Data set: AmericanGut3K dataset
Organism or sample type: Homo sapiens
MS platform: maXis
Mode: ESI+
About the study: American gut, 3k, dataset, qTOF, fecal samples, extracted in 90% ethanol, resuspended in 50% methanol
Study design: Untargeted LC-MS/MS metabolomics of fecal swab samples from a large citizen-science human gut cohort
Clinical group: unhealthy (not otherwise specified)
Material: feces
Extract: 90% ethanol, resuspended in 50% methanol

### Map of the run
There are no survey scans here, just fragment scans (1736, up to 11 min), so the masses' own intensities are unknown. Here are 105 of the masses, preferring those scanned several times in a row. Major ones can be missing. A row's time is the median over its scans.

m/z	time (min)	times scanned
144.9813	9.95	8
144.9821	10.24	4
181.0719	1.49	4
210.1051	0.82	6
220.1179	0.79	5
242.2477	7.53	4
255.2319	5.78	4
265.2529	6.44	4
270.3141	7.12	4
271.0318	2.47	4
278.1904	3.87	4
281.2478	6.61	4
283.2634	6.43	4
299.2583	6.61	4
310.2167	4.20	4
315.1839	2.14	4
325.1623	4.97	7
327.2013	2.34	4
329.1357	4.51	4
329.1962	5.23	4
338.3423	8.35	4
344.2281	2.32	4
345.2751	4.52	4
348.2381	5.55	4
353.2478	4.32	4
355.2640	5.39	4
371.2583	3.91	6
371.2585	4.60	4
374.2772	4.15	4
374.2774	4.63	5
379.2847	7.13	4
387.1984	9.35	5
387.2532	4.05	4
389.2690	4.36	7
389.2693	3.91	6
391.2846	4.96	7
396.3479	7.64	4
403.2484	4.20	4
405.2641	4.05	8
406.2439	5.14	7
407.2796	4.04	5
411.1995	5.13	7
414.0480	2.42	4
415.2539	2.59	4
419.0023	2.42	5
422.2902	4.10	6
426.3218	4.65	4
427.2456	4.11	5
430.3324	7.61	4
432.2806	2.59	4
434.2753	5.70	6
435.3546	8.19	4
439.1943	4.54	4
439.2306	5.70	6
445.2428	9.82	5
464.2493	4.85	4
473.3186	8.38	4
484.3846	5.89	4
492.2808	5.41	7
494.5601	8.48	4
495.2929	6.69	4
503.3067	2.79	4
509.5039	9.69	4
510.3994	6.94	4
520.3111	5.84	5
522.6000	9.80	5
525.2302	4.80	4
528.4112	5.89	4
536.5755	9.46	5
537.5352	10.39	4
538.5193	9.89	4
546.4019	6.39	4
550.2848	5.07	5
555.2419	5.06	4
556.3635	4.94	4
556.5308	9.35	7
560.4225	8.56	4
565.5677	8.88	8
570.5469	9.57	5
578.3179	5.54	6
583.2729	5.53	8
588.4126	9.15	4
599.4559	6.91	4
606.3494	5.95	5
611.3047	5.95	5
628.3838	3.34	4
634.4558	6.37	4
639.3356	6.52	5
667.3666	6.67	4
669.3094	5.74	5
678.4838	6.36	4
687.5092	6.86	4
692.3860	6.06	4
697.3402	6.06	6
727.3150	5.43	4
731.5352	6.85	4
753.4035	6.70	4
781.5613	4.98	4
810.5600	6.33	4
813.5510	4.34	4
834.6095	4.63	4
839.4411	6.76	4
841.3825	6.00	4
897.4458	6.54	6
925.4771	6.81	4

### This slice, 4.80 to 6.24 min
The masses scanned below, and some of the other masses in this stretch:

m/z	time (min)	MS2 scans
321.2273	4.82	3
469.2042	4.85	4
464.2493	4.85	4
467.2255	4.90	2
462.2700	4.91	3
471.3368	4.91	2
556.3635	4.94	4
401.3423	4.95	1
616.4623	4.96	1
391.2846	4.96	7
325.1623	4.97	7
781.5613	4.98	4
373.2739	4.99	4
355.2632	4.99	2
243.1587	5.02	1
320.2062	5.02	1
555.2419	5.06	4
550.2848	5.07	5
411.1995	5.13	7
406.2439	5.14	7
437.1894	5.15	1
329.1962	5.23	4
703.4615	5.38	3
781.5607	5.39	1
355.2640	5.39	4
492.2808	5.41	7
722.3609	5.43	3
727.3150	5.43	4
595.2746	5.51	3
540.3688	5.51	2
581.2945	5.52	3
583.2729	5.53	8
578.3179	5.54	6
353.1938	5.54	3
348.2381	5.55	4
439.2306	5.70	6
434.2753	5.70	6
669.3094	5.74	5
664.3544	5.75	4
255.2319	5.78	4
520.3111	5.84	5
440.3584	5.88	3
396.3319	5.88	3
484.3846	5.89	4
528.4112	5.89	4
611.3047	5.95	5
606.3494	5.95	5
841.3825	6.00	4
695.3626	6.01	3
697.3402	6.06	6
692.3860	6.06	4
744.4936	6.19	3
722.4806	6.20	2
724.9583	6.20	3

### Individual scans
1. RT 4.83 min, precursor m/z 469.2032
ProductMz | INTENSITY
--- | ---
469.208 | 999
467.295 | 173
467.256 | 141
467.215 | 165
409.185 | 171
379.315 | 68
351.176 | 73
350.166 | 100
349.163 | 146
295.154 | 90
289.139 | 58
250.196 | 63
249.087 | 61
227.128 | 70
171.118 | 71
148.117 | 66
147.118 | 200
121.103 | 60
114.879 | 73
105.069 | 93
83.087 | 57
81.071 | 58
Losses from the precursor: C6H12O6 to 289.139. Formula: undetermined. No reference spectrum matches.

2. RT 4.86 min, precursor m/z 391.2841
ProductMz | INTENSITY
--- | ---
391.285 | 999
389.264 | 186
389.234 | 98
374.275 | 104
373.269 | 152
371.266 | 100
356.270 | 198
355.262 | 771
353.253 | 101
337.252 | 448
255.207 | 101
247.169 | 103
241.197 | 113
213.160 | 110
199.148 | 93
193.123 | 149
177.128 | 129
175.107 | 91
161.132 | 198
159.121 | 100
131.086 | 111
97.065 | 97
The ion is C24H39O4+.

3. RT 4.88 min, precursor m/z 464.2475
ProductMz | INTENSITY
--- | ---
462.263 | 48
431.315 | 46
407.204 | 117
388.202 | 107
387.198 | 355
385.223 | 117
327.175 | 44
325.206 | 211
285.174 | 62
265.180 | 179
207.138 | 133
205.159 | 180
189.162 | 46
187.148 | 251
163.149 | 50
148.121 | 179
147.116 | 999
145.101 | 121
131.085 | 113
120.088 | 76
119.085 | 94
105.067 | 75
Ion formula probably C21H38NO10+.
Annotated peaks: 119.085 = C9H11+ | 131.085 = C10H11+ | 145.101 = C11H13+ | 147.116 = C11H15+ | 163.149 = C12H19+ | 187.148 = C14H19+ | 205.159 = C14H21O+ | 207.138 = C13H19O2+ | 265.180 = C16H25O3+ (C5H13NO7 lost)

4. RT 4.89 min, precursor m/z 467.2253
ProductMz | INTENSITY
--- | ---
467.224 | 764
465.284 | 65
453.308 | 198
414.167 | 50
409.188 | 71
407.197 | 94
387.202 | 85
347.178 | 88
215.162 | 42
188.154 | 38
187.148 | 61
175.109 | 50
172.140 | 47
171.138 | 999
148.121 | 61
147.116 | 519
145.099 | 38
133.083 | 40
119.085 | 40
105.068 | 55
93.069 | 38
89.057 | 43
Ion formula probably C22H36NaO9+. A better scan would help confirm this.
Annotated peaks: 119.085 = C9H11+ | 147.116 = C11H15+ | 171.138 = C10H19O2+ | 175.109 = C10H16NaO+ | 187.148 = C14H19+ | 467.224 = C22H36NaO9+ precursor

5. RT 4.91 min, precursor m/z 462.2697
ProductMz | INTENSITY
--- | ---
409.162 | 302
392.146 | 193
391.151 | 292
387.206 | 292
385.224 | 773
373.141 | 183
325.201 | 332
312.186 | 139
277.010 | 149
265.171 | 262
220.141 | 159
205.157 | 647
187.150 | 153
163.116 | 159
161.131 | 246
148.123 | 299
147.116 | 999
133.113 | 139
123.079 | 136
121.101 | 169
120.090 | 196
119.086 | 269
Ion formula probably C22H40NO9+. Much of the strong signal is not assigned to this ion.

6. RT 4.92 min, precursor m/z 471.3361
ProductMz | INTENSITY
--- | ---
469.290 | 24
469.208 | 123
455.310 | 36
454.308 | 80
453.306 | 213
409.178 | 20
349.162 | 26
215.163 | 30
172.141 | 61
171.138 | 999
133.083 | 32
By mass alone: 171.138 C10H19O2+. Ranked ion formulas (unconfirmed): C24H47N4O3S+ 0.29. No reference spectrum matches.

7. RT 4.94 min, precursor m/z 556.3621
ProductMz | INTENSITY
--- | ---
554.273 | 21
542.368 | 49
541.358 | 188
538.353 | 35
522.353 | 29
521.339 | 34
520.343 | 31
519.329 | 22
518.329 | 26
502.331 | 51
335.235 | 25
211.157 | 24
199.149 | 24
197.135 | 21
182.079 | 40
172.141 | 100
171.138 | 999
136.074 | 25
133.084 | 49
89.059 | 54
The ion is C33H50NO6+. A better scan would help confirm this.
Annotated peaks: 171.138 = C10H19O2+ | 502.331 = C33H44NO3+ (3 H2O lost)

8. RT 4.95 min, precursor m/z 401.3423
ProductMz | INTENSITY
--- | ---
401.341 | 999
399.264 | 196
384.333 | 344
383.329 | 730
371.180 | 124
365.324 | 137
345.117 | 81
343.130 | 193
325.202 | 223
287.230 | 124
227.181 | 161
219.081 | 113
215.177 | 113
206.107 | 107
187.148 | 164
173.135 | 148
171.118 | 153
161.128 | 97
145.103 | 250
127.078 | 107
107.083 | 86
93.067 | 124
Ion formula probably C27H45O2+.

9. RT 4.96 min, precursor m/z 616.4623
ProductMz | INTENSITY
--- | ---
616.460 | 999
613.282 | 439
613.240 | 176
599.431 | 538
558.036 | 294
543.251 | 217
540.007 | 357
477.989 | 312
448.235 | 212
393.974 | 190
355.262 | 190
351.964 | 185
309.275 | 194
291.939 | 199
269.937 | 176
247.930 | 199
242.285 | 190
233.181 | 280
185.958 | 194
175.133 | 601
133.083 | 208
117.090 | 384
The ion is C30H66NO11+. A better scan would help confirm this. Much of the strong signal is not assigned to this ion.

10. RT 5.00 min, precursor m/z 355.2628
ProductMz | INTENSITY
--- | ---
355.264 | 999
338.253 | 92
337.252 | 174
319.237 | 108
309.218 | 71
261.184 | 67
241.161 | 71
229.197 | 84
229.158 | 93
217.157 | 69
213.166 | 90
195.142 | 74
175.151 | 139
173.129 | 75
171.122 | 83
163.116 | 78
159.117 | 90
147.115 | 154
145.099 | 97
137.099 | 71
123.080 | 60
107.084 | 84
Ion formula probably C24H35O2+. Possibly formed in the source.

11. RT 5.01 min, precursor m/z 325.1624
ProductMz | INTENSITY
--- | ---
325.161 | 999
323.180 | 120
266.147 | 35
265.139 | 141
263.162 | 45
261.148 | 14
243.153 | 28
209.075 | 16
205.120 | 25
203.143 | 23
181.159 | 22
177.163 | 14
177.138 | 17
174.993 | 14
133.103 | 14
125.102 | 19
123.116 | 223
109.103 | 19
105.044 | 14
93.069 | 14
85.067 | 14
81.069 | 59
Ion formula probably C15H26NaO6+. A better scan would help confirm this.
Annotated peaks: 81.069 = C6H9+ | 123.116 = C9H15+ | 177.163 = C13H21+ (C2H5NaO6 lost) | 181.159 = C12H21O+ (C3H5NaO5 lost) | 203.143 = C14H19O+ | 205.120 = C11H18NaO2+ (C4H8O4 lost) | 263.162 = C14H24NaO3+ (CH2O3 lost) | 325.161 = C15H26NaO6+ precursor

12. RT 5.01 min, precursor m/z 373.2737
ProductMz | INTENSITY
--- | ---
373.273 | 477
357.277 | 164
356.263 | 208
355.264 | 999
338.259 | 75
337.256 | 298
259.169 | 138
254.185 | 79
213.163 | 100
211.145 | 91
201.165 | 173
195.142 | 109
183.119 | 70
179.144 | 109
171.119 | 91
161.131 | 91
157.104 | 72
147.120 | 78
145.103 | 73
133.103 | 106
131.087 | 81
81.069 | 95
The ion is C24H37O3+. Possibly formed in the source.

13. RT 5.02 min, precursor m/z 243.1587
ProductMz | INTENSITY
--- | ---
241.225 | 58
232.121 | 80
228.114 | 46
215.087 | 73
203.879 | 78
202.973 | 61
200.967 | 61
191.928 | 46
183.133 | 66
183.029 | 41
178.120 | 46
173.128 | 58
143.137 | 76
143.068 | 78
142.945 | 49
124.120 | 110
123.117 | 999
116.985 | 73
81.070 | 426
C13H23O4+; most likely C13H22O4 as [M+H]+. No structure assigned. A better scan would help confirm this.
Annotated peaks: 81.070 = C6H9+ (C7H14O4 lost) | 123.117 = C9H15+ (C4H8O4 lost)

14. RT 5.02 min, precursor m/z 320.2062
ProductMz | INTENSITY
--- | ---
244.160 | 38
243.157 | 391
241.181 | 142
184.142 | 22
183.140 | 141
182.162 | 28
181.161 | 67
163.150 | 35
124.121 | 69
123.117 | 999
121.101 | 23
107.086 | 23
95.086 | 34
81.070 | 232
C15H30NO6+; most likely C15H26O6 as [M+NH4]+. No structure assigned. A better scan would help confirm this.
Annotated peaks: 81.070 = C6H9+ | 123.117 = C9H15+ (C6H15NO6 lost)

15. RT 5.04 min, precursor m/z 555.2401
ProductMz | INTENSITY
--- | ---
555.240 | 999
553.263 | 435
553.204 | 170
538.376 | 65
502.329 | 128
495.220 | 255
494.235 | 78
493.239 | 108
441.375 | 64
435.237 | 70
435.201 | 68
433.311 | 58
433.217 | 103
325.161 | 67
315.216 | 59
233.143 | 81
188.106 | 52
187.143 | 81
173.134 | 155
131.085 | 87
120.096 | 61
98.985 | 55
Ion formula probably C25H40NaO12+. A better scan would help confirm this.

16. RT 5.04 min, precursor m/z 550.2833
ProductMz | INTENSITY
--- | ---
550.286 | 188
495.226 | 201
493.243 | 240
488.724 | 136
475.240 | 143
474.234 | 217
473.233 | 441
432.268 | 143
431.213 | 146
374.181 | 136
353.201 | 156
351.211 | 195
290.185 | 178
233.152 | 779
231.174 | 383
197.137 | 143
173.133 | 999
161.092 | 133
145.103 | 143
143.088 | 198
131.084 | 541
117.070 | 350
By mass alone: 161.092 C6H13N2O3+, 117.070 C9H9+. Formula: undetermined. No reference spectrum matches.

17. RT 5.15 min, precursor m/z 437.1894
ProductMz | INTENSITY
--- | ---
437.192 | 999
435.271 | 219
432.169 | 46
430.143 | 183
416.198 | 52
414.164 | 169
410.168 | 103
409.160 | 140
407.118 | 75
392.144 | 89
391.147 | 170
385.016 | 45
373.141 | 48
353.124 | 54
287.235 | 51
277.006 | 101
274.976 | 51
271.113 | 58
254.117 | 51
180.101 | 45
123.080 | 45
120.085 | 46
Losses from the precursor: C2H6O to 391.147. By mass alone: 123.080 C8H11O+. Formula: undetermined. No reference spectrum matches.

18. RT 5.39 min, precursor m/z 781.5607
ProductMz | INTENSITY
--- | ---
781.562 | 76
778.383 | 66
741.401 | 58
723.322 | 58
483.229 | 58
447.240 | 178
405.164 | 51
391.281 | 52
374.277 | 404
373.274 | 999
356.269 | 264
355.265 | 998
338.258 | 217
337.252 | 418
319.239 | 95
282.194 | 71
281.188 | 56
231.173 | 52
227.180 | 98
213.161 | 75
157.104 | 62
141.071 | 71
The ion is C48H77O8+.

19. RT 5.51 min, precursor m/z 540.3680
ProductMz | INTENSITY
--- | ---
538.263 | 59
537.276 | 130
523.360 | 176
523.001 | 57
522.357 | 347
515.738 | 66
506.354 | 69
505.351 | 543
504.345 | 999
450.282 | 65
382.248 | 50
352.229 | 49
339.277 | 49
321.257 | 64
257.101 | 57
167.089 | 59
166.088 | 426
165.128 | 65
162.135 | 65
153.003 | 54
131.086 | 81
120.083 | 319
The ion is C33H50NO5+. A better scan would help confirm this.

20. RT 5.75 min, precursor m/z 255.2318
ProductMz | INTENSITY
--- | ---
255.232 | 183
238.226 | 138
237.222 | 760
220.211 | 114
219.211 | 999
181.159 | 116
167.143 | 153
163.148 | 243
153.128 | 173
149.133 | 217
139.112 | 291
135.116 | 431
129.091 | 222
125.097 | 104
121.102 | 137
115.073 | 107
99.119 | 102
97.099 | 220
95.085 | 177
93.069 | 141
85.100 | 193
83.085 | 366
The ion is C16H31O2+.
Annotated peaks: 83.085 = C6H11+ (C10H20O2 lost) | 85.100 = C6H13+ (C10H18O2 lost) | 93.069 = C7H9+ | 95.085 = C7H11+ (C9H20O2 lost) | 121.102 = C9H13+ | 129.091 = C7H13O2+ (C9H18 lost) | 135.116 = C10H15+ | 139.112 = C9H15O+ (C7H16O lost) | 153.128 = C10H17O+ (C6H14O lost) | 167.143 = C11H19O+ (C5H12O lost) | 181.159 = C12H21O+ (C4H10O lost) | 219.211 = C16H27+ (2 H2O lost) | 237.222 = C16H29O+ (H2O lost) | 255.232 = C16H31O2+ precursor

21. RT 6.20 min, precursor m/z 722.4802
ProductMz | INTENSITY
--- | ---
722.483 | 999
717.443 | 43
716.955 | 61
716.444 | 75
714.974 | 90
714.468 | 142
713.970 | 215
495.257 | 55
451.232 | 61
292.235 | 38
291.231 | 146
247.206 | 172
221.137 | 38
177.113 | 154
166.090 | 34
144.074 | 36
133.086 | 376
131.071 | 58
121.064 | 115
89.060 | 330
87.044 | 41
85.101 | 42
By mass alone: 133.086 C6H13O3+, 89.060 C4H9O2+, 87.044 C4H7O2+, 85.101 C6H13+. Formula: undetermined. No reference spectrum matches.

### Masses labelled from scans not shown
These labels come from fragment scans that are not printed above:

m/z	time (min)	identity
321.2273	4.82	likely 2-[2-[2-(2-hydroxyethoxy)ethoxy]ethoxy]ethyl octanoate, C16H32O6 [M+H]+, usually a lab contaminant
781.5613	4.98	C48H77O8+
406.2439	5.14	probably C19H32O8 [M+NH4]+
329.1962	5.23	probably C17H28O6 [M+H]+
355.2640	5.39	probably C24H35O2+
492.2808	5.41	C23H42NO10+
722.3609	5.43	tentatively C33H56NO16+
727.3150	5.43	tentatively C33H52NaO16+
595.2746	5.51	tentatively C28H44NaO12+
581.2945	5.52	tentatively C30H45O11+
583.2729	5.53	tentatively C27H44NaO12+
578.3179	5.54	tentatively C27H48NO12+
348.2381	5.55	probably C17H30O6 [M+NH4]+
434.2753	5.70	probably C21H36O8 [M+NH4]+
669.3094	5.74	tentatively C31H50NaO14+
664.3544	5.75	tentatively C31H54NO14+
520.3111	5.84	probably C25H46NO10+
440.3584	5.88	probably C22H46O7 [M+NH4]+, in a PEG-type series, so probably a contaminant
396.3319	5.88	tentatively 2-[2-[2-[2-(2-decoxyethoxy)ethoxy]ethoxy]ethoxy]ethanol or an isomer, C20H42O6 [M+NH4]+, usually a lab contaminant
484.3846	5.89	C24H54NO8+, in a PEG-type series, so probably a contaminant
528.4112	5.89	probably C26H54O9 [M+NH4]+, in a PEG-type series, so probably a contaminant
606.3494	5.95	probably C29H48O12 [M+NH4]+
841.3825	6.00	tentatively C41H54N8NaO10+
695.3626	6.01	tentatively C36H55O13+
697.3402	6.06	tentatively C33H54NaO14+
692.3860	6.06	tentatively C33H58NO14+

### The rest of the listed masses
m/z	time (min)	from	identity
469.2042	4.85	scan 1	not assigned
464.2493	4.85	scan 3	tentatively C21H38NO10+
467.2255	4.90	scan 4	tentatively C22H36NaO9+
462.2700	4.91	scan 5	tentatively C22H40NO9+ (the spectrum may be mixed)
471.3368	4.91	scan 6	not assigned
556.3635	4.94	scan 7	probably C33H50NO6+
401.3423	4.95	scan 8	tentatively C27H45O2+
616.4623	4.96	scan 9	probably C30H66NO11+ (the spectrum may be mixed)
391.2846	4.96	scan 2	probably C24H39O4+
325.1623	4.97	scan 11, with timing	probably [M+Na]+ of the molecule that gives 320.2062 (C15H26O6)
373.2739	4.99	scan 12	probably C24H37O3+
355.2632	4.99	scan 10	tentatively C24H35O2+
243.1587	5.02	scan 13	probably C13H22O4 [M+H]+
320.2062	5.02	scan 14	probably C15H26O6 [M+NH4]+
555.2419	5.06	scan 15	tentatively C25H40NaO12+
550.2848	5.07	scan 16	not assigned
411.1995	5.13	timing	probably [M+Na]+ of the molecule that gives 406.2439 (C19H32O8)
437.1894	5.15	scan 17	not assigned
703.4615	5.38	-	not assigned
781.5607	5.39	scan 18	probably C48H77O8+
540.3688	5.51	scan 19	probably C33H50NO5+
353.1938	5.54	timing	probably [M+Na]+ of the molecule that gives 348.2381 (C17H30O6)
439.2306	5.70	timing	probably [M+Na]+ of the molecule that gives 434.2753 (C21H36O8)
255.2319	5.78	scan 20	C16H31O2+
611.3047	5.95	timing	probably [M+Na]+ of the molecule that gives 606.3494 (C29H48O12)
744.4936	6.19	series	likely a PEG-type polymer or detergent, one of a series 44.026 Da apart in neutral mass
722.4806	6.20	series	likely a PEG-type polymer or detergent, one of a series 44.026 Da apart in neutral mass
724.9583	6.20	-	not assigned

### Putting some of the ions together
- At 5.02 min, 2 masses probably come from one molecule, C15H26O6: 320.2062 [M+NH4]+ and 325.1623 [M+Na]+.
- At 5.14 min, 2 masses probably come from one molecule, C19H32O8: 406.2439 [M+NH4]+ and 411.1995 [M+Na]+.
- At 5.55 min, 2 masses probably come from one molecule, C17H30O6: 348.2381 [M+NH4]+ and 353.1938 [M+Na]+.
- At 5.70 min, 2 masses probably come from one molecule, C21H36O8: 434.2753 [M+NH4]+ and 439.2306 [M+Na]+.
- At 5.95 min, 2 masses probably come from one molecule, C29H48O12: 606.3494 [M+NH4]+ and 611.3047 [M+Na]+.